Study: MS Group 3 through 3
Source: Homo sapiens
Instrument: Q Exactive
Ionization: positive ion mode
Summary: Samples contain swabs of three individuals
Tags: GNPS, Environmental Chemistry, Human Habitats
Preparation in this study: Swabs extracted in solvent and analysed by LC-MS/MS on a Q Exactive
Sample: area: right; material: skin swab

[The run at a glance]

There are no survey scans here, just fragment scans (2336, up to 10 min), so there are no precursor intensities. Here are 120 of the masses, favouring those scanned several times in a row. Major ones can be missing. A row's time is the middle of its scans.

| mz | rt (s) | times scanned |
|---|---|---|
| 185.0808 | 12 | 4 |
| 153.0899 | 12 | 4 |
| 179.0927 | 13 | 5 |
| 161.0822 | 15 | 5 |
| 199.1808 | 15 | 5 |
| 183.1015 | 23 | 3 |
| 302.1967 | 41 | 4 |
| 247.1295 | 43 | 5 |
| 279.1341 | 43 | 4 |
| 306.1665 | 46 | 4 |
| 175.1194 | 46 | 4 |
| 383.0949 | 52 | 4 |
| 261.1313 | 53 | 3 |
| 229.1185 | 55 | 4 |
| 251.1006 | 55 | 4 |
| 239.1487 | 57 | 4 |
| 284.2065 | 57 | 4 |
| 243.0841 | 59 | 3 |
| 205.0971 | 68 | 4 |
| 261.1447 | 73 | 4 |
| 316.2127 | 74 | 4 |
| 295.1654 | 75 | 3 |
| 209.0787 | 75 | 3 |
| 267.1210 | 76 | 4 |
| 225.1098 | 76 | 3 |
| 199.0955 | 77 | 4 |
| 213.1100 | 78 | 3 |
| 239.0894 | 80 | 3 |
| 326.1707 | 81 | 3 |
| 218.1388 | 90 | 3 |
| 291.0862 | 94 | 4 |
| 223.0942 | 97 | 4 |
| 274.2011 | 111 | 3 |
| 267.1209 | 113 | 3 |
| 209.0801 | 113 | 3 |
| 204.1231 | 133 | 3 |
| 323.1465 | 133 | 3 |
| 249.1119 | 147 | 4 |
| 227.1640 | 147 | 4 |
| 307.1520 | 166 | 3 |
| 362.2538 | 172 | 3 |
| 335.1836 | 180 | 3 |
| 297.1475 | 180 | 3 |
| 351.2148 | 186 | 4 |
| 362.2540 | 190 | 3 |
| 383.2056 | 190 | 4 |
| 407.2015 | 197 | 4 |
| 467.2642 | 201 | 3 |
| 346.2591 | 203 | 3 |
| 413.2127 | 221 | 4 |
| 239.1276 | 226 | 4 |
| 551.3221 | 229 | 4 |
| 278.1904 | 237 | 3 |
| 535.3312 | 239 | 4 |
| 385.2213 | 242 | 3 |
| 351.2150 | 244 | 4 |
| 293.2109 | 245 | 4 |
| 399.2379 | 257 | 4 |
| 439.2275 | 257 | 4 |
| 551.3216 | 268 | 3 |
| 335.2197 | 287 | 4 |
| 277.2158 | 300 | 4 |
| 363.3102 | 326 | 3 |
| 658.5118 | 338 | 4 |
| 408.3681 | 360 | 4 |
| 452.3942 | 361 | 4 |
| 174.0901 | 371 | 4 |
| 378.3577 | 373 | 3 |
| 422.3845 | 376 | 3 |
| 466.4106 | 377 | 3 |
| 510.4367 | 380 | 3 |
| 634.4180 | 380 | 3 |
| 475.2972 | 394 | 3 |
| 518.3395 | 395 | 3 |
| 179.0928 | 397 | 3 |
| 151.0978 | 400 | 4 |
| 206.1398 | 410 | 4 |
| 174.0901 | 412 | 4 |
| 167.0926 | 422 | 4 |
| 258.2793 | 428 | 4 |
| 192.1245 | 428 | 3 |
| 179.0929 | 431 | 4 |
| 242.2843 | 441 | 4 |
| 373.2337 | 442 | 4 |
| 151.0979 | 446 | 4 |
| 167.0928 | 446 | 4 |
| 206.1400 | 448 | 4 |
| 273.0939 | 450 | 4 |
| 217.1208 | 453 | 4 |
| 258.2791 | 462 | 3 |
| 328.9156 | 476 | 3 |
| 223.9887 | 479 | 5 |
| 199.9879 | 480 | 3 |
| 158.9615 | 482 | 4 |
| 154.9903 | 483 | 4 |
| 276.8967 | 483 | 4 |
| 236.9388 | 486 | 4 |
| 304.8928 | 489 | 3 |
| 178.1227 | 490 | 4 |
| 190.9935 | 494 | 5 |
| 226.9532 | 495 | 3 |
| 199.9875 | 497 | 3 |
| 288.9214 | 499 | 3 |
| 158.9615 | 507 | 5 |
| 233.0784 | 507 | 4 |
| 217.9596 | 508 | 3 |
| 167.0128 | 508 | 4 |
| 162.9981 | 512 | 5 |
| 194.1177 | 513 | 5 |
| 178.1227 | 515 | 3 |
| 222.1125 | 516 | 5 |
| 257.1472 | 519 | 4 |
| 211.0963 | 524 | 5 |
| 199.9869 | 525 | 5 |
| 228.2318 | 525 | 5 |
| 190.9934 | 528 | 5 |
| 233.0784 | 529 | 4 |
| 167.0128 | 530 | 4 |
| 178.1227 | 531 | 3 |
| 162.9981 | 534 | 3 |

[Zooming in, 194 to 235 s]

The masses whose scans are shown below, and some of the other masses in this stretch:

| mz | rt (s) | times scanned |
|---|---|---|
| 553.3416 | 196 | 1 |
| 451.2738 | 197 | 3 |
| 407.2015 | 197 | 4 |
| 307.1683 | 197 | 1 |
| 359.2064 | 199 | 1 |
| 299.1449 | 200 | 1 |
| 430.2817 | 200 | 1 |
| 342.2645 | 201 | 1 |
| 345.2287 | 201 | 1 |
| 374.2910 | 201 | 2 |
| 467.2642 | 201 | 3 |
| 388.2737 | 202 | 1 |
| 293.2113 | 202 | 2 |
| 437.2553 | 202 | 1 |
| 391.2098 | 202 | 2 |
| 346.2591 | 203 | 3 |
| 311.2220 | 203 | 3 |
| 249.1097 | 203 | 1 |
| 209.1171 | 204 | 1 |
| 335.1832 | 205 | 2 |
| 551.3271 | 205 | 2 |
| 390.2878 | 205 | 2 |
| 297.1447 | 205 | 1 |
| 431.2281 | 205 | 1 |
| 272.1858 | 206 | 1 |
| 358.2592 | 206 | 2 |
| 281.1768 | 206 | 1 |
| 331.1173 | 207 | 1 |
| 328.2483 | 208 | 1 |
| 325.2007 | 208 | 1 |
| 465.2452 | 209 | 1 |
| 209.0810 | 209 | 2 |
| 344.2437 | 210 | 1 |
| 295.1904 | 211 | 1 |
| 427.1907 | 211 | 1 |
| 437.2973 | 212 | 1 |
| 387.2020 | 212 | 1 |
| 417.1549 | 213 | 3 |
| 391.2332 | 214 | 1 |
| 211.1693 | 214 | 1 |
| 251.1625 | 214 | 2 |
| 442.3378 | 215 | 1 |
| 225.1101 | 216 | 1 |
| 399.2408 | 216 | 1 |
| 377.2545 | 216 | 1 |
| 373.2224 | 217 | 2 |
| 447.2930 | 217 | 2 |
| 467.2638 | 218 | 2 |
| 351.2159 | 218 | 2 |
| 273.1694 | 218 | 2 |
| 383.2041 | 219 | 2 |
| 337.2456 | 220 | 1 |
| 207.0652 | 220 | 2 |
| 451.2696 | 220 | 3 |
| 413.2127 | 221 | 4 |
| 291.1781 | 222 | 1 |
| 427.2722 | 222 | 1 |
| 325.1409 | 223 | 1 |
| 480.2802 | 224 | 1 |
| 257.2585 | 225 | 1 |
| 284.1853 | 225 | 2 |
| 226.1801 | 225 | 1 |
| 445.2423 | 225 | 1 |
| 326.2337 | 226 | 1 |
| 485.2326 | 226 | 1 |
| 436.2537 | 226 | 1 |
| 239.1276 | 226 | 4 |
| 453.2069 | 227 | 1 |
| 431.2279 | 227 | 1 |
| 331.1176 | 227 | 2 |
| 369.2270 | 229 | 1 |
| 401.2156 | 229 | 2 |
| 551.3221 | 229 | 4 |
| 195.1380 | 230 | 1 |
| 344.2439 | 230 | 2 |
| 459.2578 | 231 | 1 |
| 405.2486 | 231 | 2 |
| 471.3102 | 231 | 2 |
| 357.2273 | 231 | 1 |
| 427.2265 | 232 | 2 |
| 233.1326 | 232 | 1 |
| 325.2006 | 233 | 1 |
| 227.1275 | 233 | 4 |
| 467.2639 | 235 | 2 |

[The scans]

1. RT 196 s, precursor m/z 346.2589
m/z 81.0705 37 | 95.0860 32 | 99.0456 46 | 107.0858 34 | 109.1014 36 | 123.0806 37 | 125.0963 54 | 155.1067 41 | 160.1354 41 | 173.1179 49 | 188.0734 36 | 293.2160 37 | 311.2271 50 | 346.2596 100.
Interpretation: Best ion formula, uncertain: C18H36NO5+. A better scan would help confirm this.
Peaks:
  m/z 81.0705 C6H9+
  m/z 95.0860 C7H11+
  m/z 107.0858 C8H11+
  m/z 109.1014 C8H13+
  m/z 155.1067 C9H15O2+
  m/z 173.1179 C9H17O3+
  m/z 346.2596 precursor

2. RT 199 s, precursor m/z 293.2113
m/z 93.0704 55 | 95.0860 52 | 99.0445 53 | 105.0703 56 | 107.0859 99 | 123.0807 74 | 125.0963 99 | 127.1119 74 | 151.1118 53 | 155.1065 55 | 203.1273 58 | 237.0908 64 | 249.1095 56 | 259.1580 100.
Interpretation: Composition C18H29O3+; not identified further.
Peaks:
  m/z 93.0704 C7H9+
  m/z 95.0860 C7H11+
  m/z 99.0445 C5H7O2+
  m/z 105.0703 C8H9+
  m/z 107.0859 C8H11+
  m/z 127.1119 C8H15O+
  m/z 151.1118 C10H15O+
  m/z 155.1065 C9H15O2+

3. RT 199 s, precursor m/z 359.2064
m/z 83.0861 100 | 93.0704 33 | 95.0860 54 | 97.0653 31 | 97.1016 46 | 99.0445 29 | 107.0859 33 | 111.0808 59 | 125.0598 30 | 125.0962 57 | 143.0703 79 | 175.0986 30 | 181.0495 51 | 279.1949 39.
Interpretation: Small ions: 125.0598 C7H9O2+, 111.0808 C7H11O+, 107.0859 C8H11+, 99.0445 C5H7O2+, 97.1016 C7H13+, 97.0653 C6H9O+, 95.0860 C7H11+, 93.0704 C7H9+, 83.0861 C6H11+.

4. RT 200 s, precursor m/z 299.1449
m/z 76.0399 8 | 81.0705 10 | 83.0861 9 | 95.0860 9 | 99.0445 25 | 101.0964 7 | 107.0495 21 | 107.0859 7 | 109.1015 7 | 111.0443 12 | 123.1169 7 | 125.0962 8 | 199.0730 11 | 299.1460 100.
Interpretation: Formula candidates: C10H23N2O8+ 0.12. Small ions: 123.1169 C9H15+, 109.1015 C8H13+, 107.0859 C8H11+, 107.0495 C7H7O+, 101.0964 C6H13O+, 99.0445 C5H7O2+, 95.0860 C7H11+, 83.0861 C6H11+, 81.0705 C6H9+, 76.0399 C2H6NO2+.

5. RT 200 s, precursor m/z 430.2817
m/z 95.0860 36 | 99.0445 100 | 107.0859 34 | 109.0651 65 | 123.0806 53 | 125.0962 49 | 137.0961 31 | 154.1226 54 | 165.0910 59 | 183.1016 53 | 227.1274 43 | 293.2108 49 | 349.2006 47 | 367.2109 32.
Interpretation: Best ion formula, uncertain: C22H40NO7+. A better scan would help confirm this.
Peaks:
  m/z 95.0860 C7H11+
  m/z 99.0445 C5H7O2+
  m/z 107.0859 C8H11+
  m/z 109.0651 C7H9O+
  m/z 137.0961 C9H13O+
  m/z 154.1226 C9H16NO+
  m/z 165.0910 C10H13O2+
  m/z 183.1016 C10H15O3+
  m/z 227.1274 C12H19O4+
  m/z 293.2108 C18H29O3+
  m/z 349.2006 C20H29O5+
  m/z 367.2109 C20H31O6+

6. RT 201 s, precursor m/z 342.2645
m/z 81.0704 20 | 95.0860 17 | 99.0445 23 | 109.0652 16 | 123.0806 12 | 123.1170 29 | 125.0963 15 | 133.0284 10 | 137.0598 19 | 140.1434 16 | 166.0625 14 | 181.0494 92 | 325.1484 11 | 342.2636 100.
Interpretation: Best ion formula, uncertain: C19H36NO4+.
Peaks:
  m/z 81.0704 C6H9+
  m/z 95.0860 C7H11+
  m/z 99.0445 C5H7O2+
  m/z 109.0652 C7H9O+
  m/z 123.1170 C9H15+
  m/z 133.0284 C8H5O2+
  m/z 137.0598 C8H9O2+
  m/z 140.1434 C9H18N+
  m/z 166.0625 C9H10O3+•
  m/z 342.2636 precursor

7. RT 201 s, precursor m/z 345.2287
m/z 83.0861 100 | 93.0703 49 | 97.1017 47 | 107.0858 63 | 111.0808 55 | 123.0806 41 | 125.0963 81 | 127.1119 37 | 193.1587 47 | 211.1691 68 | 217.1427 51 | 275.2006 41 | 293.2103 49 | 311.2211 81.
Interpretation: Formula candidates: C18H33O6+ 0.39. Small ions: 127.1119 C8H15O+, 111.0808 C7H11O+, 107.0858 C8H11+, 97.1017 C7H13+, 93.0703 C7H9+, 83.0861 C6H11+.

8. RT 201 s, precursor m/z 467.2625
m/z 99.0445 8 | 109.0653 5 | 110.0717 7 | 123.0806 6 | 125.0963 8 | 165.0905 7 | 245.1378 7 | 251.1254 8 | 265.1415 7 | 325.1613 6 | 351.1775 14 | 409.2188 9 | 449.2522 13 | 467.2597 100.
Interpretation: Likely formula C23H40O8 ([M+Na]+, ion C23H40NaO8+). A better scan would help confirm this.
Peaks:
  m/z 99.0445 C5H7O2+
  m/z 109.0653 C7H9O+
  m/z 165.0905 C10H13O2+
  m/z 245.1378 C12H21O5+
  m/z 251.1254 C12H20NaO4+
  m/z 265.1415 C13H22NaO4+
  m/z 325.1613 C15H26NaO6+
  m/z 351.1775 C17H28NaO6+
  m/z 409.2188 C20H34NaO7+
  m/z 449.2522 C23H38NaO7+
  m/z 467.2597 precursor

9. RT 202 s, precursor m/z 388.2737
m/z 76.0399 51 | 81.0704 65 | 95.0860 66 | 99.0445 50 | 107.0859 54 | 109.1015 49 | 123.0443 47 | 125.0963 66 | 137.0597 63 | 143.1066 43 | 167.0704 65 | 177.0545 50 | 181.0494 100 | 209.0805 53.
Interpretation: Small ions: 123.0443 C7H7O2+, 109.1015 C8H13+, 107.0859 C8H11+, 99.0445 C5H7O2+, 95.0860 C7H11+, 81.0704 C6H9+, 76.0399 C2H6NO2+.

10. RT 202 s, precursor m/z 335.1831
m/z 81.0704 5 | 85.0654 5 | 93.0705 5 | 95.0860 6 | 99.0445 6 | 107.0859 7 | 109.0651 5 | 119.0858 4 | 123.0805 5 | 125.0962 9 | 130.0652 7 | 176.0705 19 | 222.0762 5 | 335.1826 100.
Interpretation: Best ion formula, uncertain: C17H28NaO5+. This ion alone may not settle the call.
Peaks:
  m/z 81.0704 C6H9+
  m/z 85.0654 C5H9O+
  m/z 93.0705 C7H9+
  m/z 95.0860 C7H11+
  m/z 99.0445 C5H7O2+
  m/z 107.0859 C8H11+
  m/z 109.0651 C7H9O+
  m/z 119.0858 C9H11+
  m/z 335.1826 precursor

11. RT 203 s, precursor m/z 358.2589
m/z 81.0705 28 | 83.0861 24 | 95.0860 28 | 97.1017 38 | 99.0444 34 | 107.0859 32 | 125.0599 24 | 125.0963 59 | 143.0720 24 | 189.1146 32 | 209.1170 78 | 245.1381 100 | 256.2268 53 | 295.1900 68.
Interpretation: Best ion formula, uncertain: C19H36NO5+. The call may need more than this one scan.
Peaks:
  m/z 81.0705 C6H9+
  m/z 83.0861 C6H11+
  m/z 95.0860 C7H11+
  m/z 97.1017 C7H13+
  m/z 99.0444 C5H7O2+
  m/z 107.0859 C8H11+
  m/z 125.0599 C7H9O2+
  m/z 189.1146 C12H15NO+•
  m/z 245.1381 C12H21O5+
  m/z 256.2268 C15H30NO2+
  m/z 295.1900 C17H27O4+

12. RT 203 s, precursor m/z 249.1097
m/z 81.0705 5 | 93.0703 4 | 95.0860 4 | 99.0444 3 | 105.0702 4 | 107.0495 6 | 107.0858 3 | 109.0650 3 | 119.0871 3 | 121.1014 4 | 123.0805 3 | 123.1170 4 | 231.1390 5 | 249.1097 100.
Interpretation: Best ion formula, uncertain: C12H18NaO4+.
Peaks:
  m/z 81.0705 C6H9+
  m/z 93.0703 C7H9+
  m/z 95.0860 C7H11+
  m/z 99.0444 C5H7O2+
  m/z 105.0702 C8H9+
  m/z 107.0495 C7H7O+
  m/z 107.0858 C8H11+
  m/z 109.0650 C7H9O+
  m/z 121.1014 C9H13+
  m/z 123.1170 C9H15+
  m/z 249.1097 precursor

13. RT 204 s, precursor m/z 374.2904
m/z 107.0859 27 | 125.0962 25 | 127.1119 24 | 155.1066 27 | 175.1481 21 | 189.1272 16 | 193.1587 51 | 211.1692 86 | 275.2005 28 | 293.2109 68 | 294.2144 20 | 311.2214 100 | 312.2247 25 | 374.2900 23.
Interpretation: Best ion formula, uncertain: C20H40NO5+. The call may need more than this one scan.
Peaks:
  m/z 107.0859 C8H11+
  m/z 127.1119 C8H15O+
  m/z 155.1066 C9H15O2+
  m/z 175.1481 C13H19+
  m/z 189.1272 C13H17O+
  m/z 193.1587 C13H21O+
  m/z 211.1692 C13H23O2+
  m/z 275.2005 C18H27O2+
  m/z 293.2109 C18H29O3+
  m/z 311.2214 C18H31O4+
  m/z 374.2900 precursor

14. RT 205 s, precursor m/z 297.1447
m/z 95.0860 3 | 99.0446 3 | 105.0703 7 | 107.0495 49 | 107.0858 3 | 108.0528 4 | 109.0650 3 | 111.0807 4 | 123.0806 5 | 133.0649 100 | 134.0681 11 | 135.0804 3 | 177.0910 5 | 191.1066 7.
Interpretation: Formula candidates: C14H21N2O5+ 0.70. Top candidate: [M+H]+ of C14H20N2O5. Under C14H21N2O5+: fragment formulas: 191.1066 C12H15O2+, 177.0910 C11H13O2+, 133.0649 C9H9O+, 107.0495 C7H7O+, 105.0703 C8H9+.

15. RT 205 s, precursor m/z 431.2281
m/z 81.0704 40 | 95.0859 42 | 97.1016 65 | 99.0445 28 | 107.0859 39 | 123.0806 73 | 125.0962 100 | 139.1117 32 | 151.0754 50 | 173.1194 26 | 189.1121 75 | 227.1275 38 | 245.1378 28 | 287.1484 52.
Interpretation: Best ion formula, uncertain: C21H35O9+.
Peaks:
  m/z 81.0704 C6H9+
  m/z 95.0859 C7H11+
  m/z 97.1016 C7H13+
  m/z 99.0445 C5H7O2+
  m/z 107.0859 C8H11+
  m/z 139.1117 C9H15O+
  m/z 151.0754 C9H11O2+
  m/z 189.1121 C9H17O4+
  m/z 227.1275 C12H19O4+
  m/z 245.1378 C12H21O5+
  m/z 287.1484 C14H23O6+

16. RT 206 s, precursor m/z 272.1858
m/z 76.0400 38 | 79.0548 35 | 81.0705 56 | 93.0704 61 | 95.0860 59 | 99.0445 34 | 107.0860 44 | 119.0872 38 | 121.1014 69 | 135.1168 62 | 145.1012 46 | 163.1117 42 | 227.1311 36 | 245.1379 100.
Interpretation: Best ion formula, uncertain: C14H26NO4+.
Peaks:
  m/z 79.0548 C6H7+
  m/z 81.0705 C6H9+
  m/z 93.0704 C7H9+
  m/z 95.0860 C7H11+
  m/z 99.0445 C5H7O2+
  m/z 107.0860 C8H11+
  m/z 121.1014 C9H13+
  m/z 135.1168 C10H15+
  m/z 145.1012 C11H13+
  m/z 163.1117 C11H15O+

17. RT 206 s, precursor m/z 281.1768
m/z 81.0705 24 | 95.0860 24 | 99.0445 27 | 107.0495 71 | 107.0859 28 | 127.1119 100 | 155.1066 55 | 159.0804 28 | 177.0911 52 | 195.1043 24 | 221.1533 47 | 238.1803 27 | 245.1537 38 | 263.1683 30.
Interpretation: Small ions: 127.1119 C8H15O+, 107.0859 C8H11+, 107.0495 C7H7O+, 99.0445 C5H7O2+, 95.0860 C7H11+, 81.0705 C6H9+.

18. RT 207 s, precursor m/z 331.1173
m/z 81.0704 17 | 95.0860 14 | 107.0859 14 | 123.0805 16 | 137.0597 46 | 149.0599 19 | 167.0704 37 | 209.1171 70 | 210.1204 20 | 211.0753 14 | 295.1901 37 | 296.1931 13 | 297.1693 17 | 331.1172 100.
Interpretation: Best ion formula, uncertain: C18H19O6+. A better scan would help confirm this.
Peaks:
  m/z 81.0704 C6H9+
  m/z 95.0860 C7H11+
  m/z 107.0859 C8H11+
  m/z 137.0597 C8H9O2+
  m/z 149.0599 C9H9O2+
  m/z 167.0704 C9H11O3+
  m/z 211.0753 C14H11O2+
  m/z 331.1172 precursor

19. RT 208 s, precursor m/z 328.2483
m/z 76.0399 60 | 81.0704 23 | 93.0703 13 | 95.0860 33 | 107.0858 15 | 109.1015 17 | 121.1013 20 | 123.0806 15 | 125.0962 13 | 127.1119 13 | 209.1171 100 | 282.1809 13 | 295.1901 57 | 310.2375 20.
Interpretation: Best ion formula, uncertain: C18H34NO4+.
Peaks:
  m/z 76.0399 C2H6NO2+
  m/z 81.0704 C6H9+
  m/z 93.0703 C7H9+
  m/z 95.0860 C7H11+
  m/z 107.0858 C8H11+
  m/z 109.1015 C8H13+
  m/z 121.1013 C9H13+
  m/z 127.1119 C8H15O+
  m/z 310.2375 C18H32NO3+

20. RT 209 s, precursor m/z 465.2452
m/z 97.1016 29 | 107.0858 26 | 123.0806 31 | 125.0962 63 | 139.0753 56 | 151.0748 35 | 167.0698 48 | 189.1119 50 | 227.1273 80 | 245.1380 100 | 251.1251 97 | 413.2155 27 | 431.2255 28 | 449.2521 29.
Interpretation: Formula candidates: C23H38NaO8+ 0.13. Small ions: 107.0858 C8H11+, 97.1016 C7H13+.

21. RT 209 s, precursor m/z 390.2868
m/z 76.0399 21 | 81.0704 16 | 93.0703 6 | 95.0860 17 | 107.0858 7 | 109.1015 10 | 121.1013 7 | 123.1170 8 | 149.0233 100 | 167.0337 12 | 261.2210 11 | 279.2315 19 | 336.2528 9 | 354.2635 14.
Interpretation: Small ions: 123.1170 C9H15+, 121.1013 C9H13+, 109.1015 C8H13+, 107.0858 C8H11+, 95.0860 C7H11+, 93.0703 C7H9+, 81.0704 C6H9+, 76.0399 C2H6NO2+.

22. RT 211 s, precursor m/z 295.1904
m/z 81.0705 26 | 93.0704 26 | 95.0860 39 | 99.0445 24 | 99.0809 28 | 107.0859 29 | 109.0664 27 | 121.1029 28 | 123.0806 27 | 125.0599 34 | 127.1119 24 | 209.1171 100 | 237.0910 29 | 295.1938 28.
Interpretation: Likely formula C17H26O4 ([M+H]+, ion C17H27O4+).
Peaks:
  m/z 81.0705 C6H9+
  m/z 93.0704 C7H9+
  m/z 95.0860 C7H11+
  m/z 99.0445 C5H7O2+
  m/z 99.0809 C6H11O+
  m/z 107.0859 C8H11+
  m/z 125.0599 C7H9O2+
  m/z 127.1119 C8H15O+
  m/z 209.1171 C12H17O3+
  m/z 295.1938 precursor

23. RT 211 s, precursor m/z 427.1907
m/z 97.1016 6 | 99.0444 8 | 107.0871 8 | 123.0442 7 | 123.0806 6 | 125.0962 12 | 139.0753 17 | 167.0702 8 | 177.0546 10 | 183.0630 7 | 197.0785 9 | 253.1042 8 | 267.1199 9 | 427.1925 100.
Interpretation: Small ions: 123.0442 C7H7O2+, 99.0444 C5H7O2+, 97.1016 C7H13+.

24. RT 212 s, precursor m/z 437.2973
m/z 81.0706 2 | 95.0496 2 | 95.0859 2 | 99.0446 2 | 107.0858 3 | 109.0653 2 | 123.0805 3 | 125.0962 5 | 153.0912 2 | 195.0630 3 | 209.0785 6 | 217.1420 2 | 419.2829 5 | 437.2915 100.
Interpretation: Small ions: 109.0653 C7H9O+, 107.0858 C8H11+, 99.0446 C5H7O2+, 95.0859 C7H11+, 95.0496 C6H7O+, 81.0706 C6H9+.

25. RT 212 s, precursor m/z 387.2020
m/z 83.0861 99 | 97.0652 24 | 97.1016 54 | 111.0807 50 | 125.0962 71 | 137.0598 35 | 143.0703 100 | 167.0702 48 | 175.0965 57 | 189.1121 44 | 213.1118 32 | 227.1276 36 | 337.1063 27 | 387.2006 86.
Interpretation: Best ion formula, uncertain: C19H31O8+. A better scan would help confirm this.
Peaks:
  m/z 83.0861 C6H11+
  m/z 97.0652 C6H9O+
  m/z 97.1016 C7H13+
  m/z 111.0807 C7H11O+
  m/z 137.0598 C8H9O2+
  m/z 143.0703 C7H11O3+
  m/z 167.0702 C9H11O3+
  m/z 175.0965 C8H15O4+
  m/z 189.1121 C9H17O4+
  m/z 213.1118 C11H17O4+
  m/z 227.1276 C12H19O4+
  m/z 387.2006 precursor

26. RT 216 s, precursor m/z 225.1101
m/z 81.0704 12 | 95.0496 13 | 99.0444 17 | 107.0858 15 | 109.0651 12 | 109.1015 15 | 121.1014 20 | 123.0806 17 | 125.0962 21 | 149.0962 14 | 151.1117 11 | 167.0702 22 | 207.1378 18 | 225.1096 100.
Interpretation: Best ion formula, uncertain: C10H18NaO4+.
Peaks:
  m/z 81.0704 C6H9+
  m/z 95.0496 C6H7O+
  m/z 99.0444 C5H7O2+
  m/z 107.0858 C8H11+
  m/z 109.0651 C7H9O+
  m/z 109.1015 C8H13+
  m/z 121.1014 C9H13+
  m/z 149.0962 C10H13O+
  m/z 151.1117 C10H15O+
  m/z 225.1096 precursor

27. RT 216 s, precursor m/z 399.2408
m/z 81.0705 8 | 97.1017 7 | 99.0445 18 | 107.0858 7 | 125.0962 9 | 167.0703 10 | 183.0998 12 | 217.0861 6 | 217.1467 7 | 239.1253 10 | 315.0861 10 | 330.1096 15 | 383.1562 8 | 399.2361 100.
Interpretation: Small ions: 107.0858 C8H11+, 99.0445 C5H7O2+, 97.1017 C7H13+, 81.0705 C6H9+.

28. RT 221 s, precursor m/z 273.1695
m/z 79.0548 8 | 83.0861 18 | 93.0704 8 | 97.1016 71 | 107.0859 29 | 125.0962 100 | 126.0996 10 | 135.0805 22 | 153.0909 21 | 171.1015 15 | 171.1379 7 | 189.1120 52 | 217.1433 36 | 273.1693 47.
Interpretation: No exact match. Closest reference: Diethyl azelate, CCOC(=O)CCCCCCCC(=O)OCC ([M+H]+ 245.1747), shifted by +27.9949 (+CO). Formula C14H24O5, [M+H]+. The scaffold is a hypothesis.
Peaks:
  m/z 79.0548 C6H7+
  m/z 83.0861 C6H11+
  m/z 93.0704 C7H9+
  m/z 97.1016 C7H13+
  m/z 107.0859 C8H11+
  m/z 135.0805 C9H11O+
  m/z 153.0909 C9H13O2+
  m/z 171.1015 C9H15O3+
  m/z 171.1379 C10H19O2+
  m/z 189.1120 C9H17O4+
  m/z 217.1433 C11H21O4+
  m/z 273.1693 precursor

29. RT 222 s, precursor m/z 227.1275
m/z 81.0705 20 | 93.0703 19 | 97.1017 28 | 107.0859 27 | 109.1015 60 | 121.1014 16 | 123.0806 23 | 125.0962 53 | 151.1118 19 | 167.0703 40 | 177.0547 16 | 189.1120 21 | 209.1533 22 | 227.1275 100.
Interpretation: Composition C12H19O4+; not identified further.
Peaks:
  m/z 81.0705 C6H9+
  m/z 93.0703 C7H9+
  m/z 97.1017 C7H13+
  m/z 107.0859 C8H11+
  m/z 109.1015 C8H13+
  m/z 121.1014 C9H13+
  m/z 151.1118 C10H15O+
  m/z 167.0703 C9H11O3+
  m/z 189.1120 C9H17O4+
  m/z 227.1275 precursor

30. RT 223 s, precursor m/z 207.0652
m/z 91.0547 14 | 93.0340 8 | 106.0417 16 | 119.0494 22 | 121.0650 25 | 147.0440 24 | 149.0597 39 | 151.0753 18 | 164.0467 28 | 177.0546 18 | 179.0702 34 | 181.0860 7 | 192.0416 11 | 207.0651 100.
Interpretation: Composition C11H11O4+; not identified further.
Peaks:
  m/z 91.0547 C7H7+
  m/z 93.0340 C6H5O+
  m/z 106.0417 C7H6O+•
  m/z 119.0494 C8H7O+
  m/z 121.0650 C8H9O+
  m/z 147.0440 C9H7O2+
  m/z 149.0597 C9H9O2+
  m/z 151.0753 C9H11O2+
  m/z 164.0467 C9H8O3+•
  m/z 177.0546 C10H9O3+
  m/z 179.0702 C10H11O3+
  m/z 192.0416 C10H8O4+•
  m/z 207.0651 precursor

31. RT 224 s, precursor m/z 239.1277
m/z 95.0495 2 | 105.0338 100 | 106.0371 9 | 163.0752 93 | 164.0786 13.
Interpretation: Likely formula C13H18O4 ([M+H]+, ion C13H19O4+).
Peaks:
  m/z 105.0338 C7H5O+
  m/z 163.0752 C10H11O2+

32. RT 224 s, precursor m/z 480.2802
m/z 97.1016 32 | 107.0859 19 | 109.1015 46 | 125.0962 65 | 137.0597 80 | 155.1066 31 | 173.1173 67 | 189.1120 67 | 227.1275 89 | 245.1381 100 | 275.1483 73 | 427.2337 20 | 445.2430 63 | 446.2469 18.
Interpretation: Best ion formula, uncertain: C22H42NO10+.
Peaks:
  m/z 97.1016 C7H13+
  m/z 107.0859 C8H11+
  m/z 109.1015 C8H13+
  m/z 137.0597 C8H9O2+
  m/z 155.1066 C9H15O2+
  m/z 173.1173 C9H17O3+
  m/z 189.1120 C9H17O4+
  m/z 227.1275 C12H19O4+
  m/z 245.1381 C12H21O5+
  m/z 275.1483 C13H23O6+
  m/z 427.2337 C22H35O8+
  m/z 445.2430 C22H37O9+

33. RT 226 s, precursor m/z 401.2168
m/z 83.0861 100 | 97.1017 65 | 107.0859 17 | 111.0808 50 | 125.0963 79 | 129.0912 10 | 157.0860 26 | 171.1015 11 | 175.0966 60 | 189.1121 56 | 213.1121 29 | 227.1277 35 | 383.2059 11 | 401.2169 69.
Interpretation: Best ion formula, uncertain: C20H33O8+.
Peaks:
  m/z 83.0861 C6H11+
  m/z 97.1017 C7H13+
  m/z 107.0859 C8H11+
  m/z 111.0808 C7H11O+
  m/z 129.0912 C7H13O2+
  m/z 157.0860 C8H13O3+
  m/z 171.1015 C9H15O3+
  m/z 175.0966 C8H15O4+
  m/z 189.1121 C9H17O4+
  m/z 213.1121 C11H17O4+
  m/z 227.1277 C12H19O4+
  m/z 383.2059 C20H31O7+
  m/z 401.2169 precursor

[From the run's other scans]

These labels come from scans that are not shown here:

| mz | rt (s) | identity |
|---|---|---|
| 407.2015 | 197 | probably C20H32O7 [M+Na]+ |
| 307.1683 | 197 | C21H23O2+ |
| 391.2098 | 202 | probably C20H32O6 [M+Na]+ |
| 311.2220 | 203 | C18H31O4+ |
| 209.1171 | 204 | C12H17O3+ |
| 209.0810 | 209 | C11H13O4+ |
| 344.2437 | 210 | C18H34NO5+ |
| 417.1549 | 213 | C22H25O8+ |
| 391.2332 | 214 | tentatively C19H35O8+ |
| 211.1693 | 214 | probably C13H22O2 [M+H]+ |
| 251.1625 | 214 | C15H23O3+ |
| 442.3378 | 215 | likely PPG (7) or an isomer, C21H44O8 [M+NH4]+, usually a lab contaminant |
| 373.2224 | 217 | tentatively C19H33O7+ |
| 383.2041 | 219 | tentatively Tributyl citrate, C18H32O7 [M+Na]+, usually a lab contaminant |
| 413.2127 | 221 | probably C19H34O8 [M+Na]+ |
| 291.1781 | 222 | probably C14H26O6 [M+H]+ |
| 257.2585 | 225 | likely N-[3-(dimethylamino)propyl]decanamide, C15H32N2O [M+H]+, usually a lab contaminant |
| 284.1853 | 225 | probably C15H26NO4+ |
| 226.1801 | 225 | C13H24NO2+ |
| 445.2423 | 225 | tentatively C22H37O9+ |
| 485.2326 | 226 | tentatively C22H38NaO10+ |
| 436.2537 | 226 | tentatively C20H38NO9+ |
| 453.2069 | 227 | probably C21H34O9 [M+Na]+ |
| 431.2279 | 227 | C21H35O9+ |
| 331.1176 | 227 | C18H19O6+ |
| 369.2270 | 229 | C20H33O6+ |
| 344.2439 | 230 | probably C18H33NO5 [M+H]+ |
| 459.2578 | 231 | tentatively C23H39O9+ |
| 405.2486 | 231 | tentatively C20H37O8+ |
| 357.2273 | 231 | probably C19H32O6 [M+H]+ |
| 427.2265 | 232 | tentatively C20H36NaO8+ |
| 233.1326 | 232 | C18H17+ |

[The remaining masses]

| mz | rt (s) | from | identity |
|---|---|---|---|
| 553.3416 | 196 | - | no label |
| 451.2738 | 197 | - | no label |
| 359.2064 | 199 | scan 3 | no label |
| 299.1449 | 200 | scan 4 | no label |
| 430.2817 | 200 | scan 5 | tentatively C22H40NO7+ |
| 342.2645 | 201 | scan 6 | tentatively C19H36NO4+ |
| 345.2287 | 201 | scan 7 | no label |
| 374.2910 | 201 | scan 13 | tentatively C20H40NO5+ |
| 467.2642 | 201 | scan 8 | probably C23H40O8 [M+Na]+ |
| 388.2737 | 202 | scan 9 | no label |
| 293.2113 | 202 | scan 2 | C18H29O3+ |
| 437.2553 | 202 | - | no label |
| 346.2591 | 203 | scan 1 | tentatively C18H36NO5+ |
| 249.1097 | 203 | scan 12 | tentatively C12H18NaO4+ |
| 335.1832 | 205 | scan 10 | tentatively C17H28NaO5+ |
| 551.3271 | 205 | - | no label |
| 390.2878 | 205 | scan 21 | no label |
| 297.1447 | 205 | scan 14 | no label |
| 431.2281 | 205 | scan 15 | tentatively C21H35O9+ |
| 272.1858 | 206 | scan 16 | tentatively C14H26NO4+ |
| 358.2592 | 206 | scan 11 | tentatively C19H36NO5+ |
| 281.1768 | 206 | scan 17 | no label |
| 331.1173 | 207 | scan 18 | tentatively C18H19O6+ |
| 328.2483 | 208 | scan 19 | tentatively C18H34NO4+ |
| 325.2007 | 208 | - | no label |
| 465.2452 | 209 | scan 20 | no label |
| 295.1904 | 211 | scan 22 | probably C17H26O4 [M+H]+ |
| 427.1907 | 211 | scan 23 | no label |
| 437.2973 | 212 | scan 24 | no label |
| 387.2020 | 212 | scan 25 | tentatively C19H31O8+ |
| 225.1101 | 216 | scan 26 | tentatively C10H18NaO4+ |
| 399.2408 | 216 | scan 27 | no label |
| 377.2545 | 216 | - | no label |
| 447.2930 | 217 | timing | probably [M+Na]+ of the molecule that gives 442.3378 (likely PPG (7) or an isomer), usually a lab contaminant |
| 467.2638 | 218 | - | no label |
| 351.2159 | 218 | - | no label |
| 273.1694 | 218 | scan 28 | probably C14H24O5 [M+H]+ |
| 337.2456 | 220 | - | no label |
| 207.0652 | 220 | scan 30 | C11H11O4+ |
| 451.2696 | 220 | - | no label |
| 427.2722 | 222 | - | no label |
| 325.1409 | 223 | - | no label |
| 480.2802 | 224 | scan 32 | tentatively C22H42NO10+ |
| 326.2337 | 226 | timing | probably [M+H-H2O]+ of the molecule that gives 344.2439 (C18H33NO5) |
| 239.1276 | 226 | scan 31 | probably C13H18O4 [M+H]+ |
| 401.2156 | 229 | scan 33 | tentatively C20H33O8+ |
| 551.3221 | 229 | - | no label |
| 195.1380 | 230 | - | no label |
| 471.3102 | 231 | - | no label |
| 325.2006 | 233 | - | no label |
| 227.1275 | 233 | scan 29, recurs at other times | C12H19O4+ (perhaps background, or a peak's tail) |
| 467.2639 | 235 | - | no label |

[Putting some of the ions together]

- At 215 s, 2 masses probably come from one molecule, likely PPG (7) or an isomer (C21H44O8), usually a lab contaminant: 442.3378 [M+NH4]+ and 447.2930 [M+Na]+.
- At 230 s, 2 masses probably come from one molecule, C18H33NO5: 344.2439 [M+H]+ and 326.2337 [M+H-H2O]+.